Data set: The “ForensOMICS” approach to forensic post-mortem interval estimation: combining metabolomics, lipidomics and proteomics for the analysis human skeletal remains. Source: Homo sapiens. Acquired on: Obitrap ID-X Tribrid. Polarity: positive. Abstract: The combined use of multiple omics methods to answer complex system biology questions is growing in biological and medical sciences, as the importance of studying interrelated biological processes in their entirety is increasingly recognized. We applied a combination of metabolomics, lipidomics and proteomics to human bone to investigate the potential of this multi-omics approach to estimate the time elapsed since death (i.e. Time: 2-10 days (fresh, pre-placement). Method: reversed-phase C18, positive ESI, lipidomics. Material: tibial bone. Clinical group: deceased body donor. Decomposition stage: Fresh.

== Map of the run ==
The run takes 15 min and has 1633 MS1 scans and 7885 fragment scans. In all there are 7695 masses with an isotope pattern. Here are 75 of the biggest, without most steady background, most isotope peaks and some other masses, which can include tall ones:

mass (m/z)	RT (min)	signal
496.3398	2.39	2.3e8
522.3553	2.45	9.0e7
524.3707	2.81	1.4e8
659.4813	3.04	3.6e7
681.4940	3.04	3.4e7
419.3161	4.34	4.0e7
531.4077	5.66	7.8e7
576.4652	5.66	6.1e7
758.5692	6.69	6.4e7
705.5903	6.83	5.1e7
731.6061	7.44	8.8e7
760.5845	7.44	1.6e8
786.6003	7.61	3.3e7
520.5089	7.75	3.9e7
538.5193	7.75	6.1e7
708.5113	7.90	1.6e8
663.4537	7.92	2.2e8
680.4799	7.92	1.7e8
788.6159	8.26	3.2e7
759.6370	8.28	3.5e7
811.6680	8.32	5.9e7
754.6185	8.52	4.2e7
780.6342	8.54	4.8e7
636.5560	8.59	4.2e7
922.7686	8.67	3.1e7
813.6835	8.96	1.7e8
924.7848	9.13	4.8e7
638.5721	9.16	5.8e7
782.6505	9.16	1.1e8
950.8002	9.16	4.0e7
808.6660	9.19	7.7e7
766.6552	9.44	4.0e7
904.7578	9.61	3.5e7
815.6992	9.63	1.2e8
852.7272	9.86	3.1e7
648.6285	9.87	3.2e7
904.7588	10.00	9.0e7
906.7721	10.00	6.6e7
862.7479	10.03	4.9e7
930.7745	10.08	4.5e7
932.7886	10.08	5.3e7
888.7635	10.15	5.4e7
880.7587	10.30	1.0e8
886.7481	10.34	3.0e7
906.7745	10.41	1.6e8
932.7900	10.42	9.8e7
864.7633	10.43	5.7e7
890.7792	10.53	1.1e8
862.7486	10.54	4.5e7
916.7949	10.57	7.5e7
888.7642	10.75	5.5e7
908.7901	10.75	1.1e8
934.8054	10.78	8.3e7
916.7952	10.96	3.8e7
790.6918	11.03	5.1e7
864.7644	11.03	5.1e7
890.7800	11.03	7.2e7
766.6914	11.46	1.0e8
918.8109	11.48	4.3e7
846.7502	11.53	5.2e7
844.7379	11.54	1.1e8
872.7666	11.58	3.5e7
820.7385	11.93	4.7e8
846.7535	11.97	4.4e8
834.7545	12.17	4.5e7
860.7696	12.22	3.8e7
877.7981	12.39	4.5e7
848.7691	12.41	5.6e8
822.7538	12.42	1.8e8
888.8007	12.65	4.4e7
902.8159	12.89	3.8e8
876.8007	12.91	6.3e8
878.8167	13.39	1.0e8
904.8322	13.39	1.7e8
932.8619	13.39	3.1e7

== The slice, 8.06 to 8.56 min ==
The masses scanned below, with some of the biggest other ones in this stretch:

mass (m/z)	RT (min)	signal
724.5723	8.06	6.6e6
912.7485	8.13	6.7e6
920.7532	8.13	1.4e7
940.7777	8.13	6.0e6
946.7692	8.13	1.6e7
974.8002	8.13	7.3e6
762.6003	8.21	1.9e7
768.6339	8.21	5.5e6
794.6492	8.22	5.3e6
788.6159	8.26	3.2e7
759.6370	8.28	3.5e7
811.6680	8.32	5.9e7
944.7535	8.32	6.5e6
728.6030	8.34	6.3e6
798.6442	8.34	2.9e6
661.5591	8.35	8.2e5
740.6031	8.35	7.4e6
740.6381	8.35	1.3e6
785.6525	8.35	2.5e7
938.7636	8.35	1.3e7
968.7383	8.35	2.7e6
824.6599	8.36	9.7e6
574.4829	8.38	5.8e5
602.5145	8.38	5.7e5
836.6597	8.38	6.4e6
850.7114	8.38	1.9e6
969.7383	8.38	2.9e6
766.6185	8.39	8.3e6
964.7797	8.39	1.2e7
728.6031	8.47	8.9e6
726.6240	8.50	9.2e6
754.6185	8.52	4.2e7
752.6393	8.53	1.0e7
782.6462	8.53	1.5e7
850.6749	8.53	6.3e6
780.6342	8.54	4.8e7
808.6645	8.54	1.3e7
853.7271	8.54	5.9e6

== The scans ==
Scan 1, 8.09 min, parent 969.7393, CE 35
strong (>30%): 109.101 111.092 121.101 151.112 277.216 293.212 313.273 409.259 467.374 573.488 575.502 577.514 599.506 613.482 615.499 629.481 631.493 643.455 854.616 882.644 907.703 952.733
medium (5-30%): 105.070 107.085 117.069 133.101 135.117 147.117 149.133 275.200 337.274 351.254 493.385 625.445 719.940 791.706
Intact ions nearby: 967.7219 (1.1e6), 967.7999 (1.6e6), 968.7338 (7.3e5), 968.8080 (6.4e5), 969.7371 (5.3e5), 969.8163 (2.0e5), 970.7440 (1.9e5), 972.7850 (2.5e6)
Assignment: By mass alone: 151.112 C10H15O+, 149.133 C11H17+, 147.117 C11H15+, 135.117 C10H15+, 133.101 C10H13+, 121.101 C9H13+, 117.069 C9H9+, 111.092 C6H11N2+, 109.101 C8H13+, 107.085 C8H11+, 105.070 C8H9+. No confident formula. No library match.

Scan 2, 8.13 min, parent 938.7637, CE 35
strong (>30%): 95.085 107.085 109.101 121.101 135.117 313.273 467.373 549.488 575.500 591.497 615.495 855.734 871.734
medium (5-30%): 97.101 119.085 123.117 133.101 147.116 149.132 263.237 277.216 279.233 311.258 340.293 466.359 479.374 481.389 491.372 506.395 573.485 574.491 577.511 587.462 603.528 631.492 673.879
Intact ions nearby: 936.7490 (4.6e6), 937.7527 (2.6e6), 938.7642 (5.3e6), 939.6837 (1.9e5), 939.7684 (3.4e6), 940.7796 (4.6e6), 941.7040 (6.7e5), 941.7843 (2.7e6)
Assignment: By mass alone: 149.132 C11H17+, 147.116 C11H15+, 135.117 C10H15+, 133.101 C10H13+, 123.117 C9H15+, 121.101 C9H13+, 119.085 C9H11+, 109.101 C8H13+, 107.085 C8H11+, 97.101 C7H13+, 95.085 C7H11+. No confident formula. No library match.

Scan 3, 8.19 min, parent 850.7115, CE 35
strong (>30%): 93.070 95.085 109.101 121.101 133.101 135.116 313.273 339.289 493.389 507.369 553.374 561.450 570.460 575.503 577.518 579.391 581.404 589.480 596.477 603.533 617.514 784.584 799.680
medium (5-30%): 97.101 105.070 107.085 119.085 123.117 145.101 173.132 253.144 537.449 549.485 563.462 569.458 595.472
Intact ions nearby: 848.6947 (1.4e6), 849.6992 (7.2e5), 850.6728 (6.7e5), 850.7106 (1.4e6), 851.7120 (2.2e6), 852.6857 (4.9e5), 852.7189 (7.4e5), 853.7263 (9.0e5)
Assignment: By mass alone: 173.132 C13H17+, 145.101 C11H13+, 135.116 C10H15+, 133.101 C10H13+, 123.117 C9H15+, 121.101 C9H13+, 119.085 C9H11+, 109.101 C8H13+, 107.085 C8H11+, 105.070 C8H9+, 97.101 C7H13+, 95.085 C7H11+, 93.070 C7H9+. No confident formula. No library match.

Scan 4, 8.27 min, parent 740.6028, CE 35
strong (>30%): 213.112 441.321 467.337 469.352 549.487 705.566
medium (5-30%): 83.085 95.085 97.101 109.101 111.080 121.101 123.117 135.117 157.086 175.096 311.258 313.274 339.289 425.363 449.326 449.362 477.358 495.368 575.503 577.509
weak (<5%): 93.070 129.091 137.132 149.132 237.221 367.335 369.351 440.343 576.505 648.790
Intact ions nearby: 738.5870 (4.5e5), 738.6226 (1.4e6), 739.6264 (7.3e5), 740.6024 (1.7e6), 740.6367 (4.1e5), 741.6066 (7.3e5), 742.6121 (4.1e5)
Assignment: Best ion formula, uncertain: C43H82NO8+.
Peaks: 83.085: C6H11+; 95.085: C7H11+; 97.101: C7H13+; 109.101: C8H13+; 111.080: C7H11O+; 121.101: C9H13+; 123.117: C9H15+; 129.091: C7H13O2+; 135.117: C10H15+; 157.086: C8H13O3+; 175.096: C8H15O4+; 213.112: C11H17O4+; 237.221: C16H29O+; 311.258: C19H35O3+; 313.274: C19H37O3+; 339.289: C21H39O3+; 367.335: C27H43+; 425.363: C26H49O4+; 441.321: C25H45O6+; 449.362: C28H49O4+; 467.337: C27H47O6+; 469.352: C27H49O6+; 495.368: C29H51O6+; 549.487: C35H65O4+; 575.503: C37H67O4+; 705.566: C43H77O7+ (H2O + NH3 lost)

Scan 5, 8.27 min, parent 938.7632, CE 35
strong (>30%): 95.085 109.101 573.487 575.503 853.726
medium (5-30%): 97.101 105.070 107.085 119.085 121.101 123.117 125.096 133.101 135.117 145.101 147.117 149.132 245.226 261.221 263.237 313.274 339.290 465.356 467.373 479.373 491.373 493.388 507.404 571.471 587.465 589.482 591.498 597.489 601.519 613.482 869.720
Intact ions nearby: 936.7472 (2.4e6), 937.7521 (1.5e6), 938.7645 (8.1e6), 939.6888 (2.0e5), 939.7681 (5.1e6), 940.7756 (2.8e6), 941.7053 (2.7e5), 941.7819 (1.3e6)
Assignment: By mass alone: 149.132 C11H17+, 147.117 C11H15+, 145.101 C11H13+, 135.117 C10H15+, 133.101 C10H13+, 125.096 C8H13O+, 123.117 C9H15+, 121.101 C9H13+, 119.085 C9H11+, 109.101 C8H13+, 107.085 C8H11+, 105.070 C8H9+, 97.101 C7H13+, 95.085 C7H11+. No confident formula. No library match.

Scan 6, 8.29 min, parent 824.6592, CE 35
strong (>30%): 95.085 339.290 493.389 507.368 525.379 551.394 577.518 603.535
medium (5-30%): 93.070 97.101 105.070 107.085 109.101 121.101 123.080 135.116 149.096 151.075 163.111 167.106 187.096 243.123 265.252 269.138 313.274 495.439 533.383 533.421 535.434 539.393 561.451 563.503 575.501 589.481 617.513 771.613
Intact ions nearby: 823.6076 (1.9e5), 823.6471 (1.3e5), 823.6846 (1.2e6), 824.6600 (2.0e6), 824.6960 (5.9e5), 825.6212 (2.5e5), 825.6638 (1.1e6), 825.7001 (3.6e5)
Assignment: Best ion formula, uncertain: C48H90NO9+.
Peaks: 93.070: C7H9+; 95.085: C7H11+; 97.101: C7H13+; 105.070: C8H9+; 107.085: C8H11+; 109.101: C8H13+; 121.101: C9H13+; 123.080: C8H11O+; 135.116: C10H15+; 149.096: C10H13O+; 151.075: C9H11O2+; 163.111: C11H15O+; 167.106: C10H15O2+; 187.096: C9H15O4+; 243.123: C12H19O5+; 265.252: C18H33O+; 269.138: C14H21O5+; 313.274: C19H37O3+; 339.290: C21H39O3+; 493.389: C30H53O5+; 495.439: C31H59O4+; 507.368: C30H51O6+; 525.379: C30H53O7+; 535.434: C33H59O5+; 539.393: C31H55O7+; 551.394: C32H55O7+; 561.451: C35H61O5+; 563.503: C36H67O4+; 575.501: C37H67O4+; 577.518: C37H69O4+; 589.481: C37H65O5+; 603.535: C39H71O4+; 617.513: C39H69O5+; 771.613: C48H83O7+ (2 H2O + NH3 lost)

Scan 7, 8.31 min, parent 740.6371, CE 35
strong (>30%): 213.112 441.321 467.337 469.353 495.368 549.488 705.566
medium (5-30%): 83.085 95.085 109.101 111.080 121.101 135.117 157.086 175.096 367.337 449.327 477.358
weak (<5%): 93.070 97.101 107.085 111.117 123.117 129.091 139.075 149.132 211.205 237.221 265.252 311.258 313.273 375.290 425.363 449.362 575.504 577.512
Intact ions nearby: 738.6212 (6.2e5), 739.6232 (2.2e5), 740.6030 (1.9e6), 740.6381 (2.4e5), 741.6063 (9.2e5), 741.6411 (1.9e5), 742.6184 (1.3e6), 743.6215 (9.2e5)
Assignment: Composition C44H86NO7+; not identified further. A better scan would help confirm this. (p = 0.96) The spectrum may be mixed.
Peaks: 83.085: C6H11+; 95.085: C7H11+; 97.101: C7H13+; 109.101: C8H13+; 111.080: C7H11O+; 121.101: C9H13+; 123.117: C9H15+; 135.117: C10H15+; 139.075: C8H11O2+; 157.086: C8H13O3+; 175.096: C8H15O4+; 213.112: C11H17O4+; 367.337: C27H43+; 441.321: C25H45O6+; 469.353: C27H49O6+; 549.488: C35H65O4+

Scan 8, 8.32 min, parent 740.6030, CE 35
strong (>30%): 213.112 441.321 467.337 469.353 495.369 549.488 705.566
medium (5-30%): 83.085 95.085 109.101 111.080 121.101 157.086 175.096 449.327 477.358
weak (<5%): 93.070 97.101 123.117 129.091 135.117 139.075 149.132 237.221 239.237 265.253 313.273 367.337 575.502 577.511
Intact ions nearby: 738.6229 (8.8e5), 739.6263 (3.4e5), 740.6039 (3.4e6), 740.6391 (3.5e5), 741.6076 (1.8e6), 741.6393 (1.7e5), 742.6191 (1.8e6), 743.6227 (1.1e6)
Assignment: Best ion formula, uncertain: C43H82NO8+.
Peaks: 83.085: C6H11+; 95.085: C7H11+; 97.101: C7H13+; 109.101: C8H13+; 111.080: C7H11O+; 121.101: C9H13+; 157.086: C8H13O3+; 175.096: C8H15O4+; 213.112: C11H17O4+; 441.321: C25H45O6+; 467.337: C27H47O6+; 469.353: C27H49O6+; 495.369: C29H51O6+; 549.488: C35H65O4+; 705.566: C43H77O7+ (H2O + NH3 lost)

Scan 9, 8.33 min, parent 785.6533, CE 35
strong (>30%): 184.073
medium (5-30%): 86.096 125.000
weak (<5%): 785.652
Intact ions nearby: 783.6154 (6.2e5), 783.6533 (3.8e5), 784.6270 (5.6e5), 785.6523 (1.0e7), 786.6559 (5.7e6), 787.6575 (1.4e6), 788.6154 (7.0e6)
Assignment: Lipid SM 40:2;O2 (C45H89N2O6P, [M+H]+); chains and positions are not fixed. (p = 0.97).
Peaks: 86.096: C5H12N+; 125.000: C2H6O4P+; 184.073: C5H15NO4P+; 785.652: precursor

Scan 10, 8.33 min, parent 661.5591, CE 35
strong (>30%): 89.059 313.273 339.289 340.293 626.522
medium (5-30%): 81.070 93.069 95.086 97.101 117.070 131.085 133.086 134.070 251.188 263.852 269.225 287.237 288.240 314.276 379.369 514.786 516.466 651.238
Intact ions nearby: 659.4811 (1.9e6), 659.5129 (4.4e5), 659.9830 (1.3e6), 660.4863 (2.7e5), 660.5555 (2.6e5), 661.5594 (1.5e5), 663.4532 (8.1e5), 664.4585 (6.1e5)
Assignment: Composition C41H74NO5+; not identified further. What was isolated is the M+1 isotope of that ion.

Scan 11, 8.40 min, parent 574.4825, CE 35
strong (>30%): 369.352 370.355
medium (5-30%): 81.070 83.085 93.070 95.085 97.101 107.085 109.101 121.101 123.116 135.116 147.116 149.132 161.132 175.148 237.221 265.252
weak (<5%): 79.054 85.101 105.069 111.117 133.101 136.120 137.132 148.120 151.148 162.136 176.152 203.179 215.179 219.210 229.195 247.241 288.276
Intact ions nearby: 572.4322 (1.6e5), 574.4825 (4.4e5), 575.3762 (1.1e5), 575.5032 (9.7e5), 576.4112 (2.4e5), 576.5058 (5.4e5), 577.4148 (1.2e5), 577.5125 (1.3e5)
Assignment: By mass alone: 161.132 C12H17+, 149.132 C11H17+, 147.116 C11H15+, 135.116 C10H15+, 123.116 C9H15+, 121.101 C9H13+, 109.101 C8H13+, 107.085 C8H11+, 97.101 C7H13+, 95.085 C7H11+, 93.070 C7H9+, 83.085 C6H11+, 81.070 C6H9+. No confident formula. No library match.

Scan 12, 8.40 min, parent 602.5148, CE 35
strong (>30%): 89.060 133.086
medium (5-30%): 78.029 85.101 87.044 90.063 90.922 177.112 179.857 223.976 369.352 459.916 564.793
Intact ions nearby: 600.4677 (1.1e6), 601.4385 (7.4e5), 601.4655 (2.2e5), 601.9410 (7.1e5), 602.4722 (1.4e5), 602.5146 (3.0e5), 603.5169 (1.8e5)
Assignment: By mass alone: 133.086 C6H13O3+, 89.060 C4H9O2+, 87.044 C4H7O2+, 85.101 C6H13+. Possible markers: 133.086 (polyethylene glycol unit), 89.060 (polyethylene glycol unit). No confident formula. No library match. The spectrum may be mixed.

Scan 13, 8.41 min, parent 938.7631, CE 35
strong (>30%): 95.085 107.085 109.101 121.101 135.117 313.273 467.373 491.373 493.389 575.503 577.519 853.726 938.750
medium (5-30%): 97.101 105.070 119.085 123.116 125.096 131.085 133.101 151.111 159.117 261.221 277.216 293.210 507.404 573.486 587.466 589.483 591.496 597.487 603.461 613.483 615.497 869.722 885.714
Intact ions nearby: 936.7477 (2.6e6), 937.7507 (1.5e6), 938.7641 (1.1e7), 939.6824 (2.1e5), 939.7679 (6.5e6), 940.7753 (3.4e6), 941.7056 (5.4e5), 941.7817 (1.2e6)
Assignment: By mass alone: 159.117 C12H15+, 151.111 C10H15O+, 135.117 C10H15+, 133.101 C10H13+, 131.085 C10H11+, 125.096 C8H13O+, 123.116 C9H15+, 121.101 C9H13+, 119.085 C9H11+, 109.101 C8H13+, 107.085 C8H11+, 105.070 C8H9+, 97.101 C7H13+, 95.085 C7H11+. No confident formula. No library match.

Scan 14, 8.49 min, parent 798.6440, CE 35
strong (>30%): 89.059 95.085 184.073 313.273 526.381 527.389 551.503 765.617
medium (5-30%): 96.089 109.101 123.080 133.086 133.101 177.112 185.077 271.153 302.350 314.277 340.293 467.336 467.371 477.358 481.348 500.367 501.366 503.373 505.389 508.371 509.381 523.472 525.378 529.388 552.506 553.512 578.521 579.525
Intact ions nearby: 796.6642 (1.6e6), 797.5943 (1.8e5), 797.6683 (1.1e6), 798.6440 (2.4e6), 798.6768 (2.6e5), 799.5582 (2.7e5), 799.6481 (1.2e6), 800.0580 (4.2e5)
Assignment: By mass alone: 133.101 C10H13+, 133.086 C6H13O3+, 123.080 C8H11O+, 109.101 C8H13+, 95.085 C7H11+, 89.059 C4H9O2+. Possible markers: 133.086 (polyethylene glycol unit), 89.059 (polyethylene glycol unit). No confident formula. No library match.

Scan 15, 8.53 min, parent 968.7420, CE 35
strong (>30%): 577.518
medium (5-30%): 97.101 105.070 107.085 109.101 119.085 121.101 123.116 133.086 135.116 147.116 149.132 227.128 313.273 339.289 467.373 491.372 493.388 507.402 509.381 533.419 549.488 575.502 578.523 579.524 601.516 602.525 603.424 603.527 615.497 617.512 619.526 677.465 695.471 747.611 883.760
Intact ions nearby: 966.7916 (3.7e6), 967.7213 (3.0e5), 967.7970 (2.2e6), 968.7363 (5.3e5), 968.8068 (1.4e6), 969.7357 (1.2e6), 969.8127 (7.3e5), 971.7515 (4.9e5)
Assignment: By mass alone: 149.132 C11H17+, 147.116 C11H15+, 135.116 C10H15+, 133.086 C6H13O3+, 123.116 C9H15+, 121.101 C9H13+, 119.085 C9H11+, 109.101 C8H13+, 107.085 C8H11+, 105.070 C8H9+, 97.101 C7H13+. No confident formula. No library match. The spectrum may be mixed.

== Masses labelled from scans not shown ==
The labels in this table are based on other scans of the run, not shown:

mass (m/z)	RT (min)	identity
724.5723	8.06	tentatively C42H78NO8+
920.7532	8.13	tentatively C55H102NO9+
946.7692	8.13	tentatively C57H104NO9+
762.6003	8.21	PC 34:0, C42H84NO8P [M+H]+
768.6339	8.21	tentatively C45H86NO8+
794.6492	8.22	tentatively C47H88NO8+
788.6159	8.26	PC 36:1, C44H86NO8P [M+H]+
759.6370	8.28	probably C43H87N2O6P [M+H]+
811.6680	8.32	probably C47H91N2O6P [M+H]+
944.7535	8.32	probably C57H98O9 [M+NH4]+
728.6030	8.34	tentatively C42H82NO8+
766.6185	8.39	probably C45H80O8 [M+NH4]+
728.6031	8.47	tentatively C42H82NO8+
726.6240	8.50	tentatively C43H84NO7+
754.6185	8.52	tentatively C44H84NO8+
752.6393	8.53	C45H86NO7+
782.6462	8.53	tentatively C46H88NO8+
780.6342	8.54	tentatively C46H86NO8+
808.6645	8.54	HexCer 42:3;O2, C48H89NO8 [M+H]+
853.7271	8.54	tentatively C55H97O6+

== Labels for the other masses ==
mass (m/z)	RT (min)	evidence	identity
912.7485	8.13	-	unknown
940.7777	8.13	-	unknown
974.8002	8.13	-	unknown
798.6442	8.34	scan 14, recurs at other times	unknown (perhaps background, or a peak's tail)
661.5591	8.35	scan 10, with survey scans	probably an isotope peak of 660.5562
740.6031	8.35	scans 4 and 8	tentatively C43H82NO8+
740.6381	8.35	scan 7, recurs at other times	probably C44H86NO7+ (the spectrum may be mixed) (perhaps background, or a peak's tail)
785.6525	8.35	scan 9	SM 40:2;O2, C45H89N2O6P [M+H]+
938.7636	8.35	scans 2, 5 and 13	unknown
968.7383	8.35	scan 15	unknown
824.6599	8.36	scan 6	tentatively C48H90NO9+
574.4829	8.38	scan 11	unknown
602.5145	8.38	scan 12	unknown
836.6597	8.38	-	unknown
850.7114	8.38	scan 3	unknown
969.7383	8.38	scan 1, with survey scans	probably an isotope peak of 968.7383
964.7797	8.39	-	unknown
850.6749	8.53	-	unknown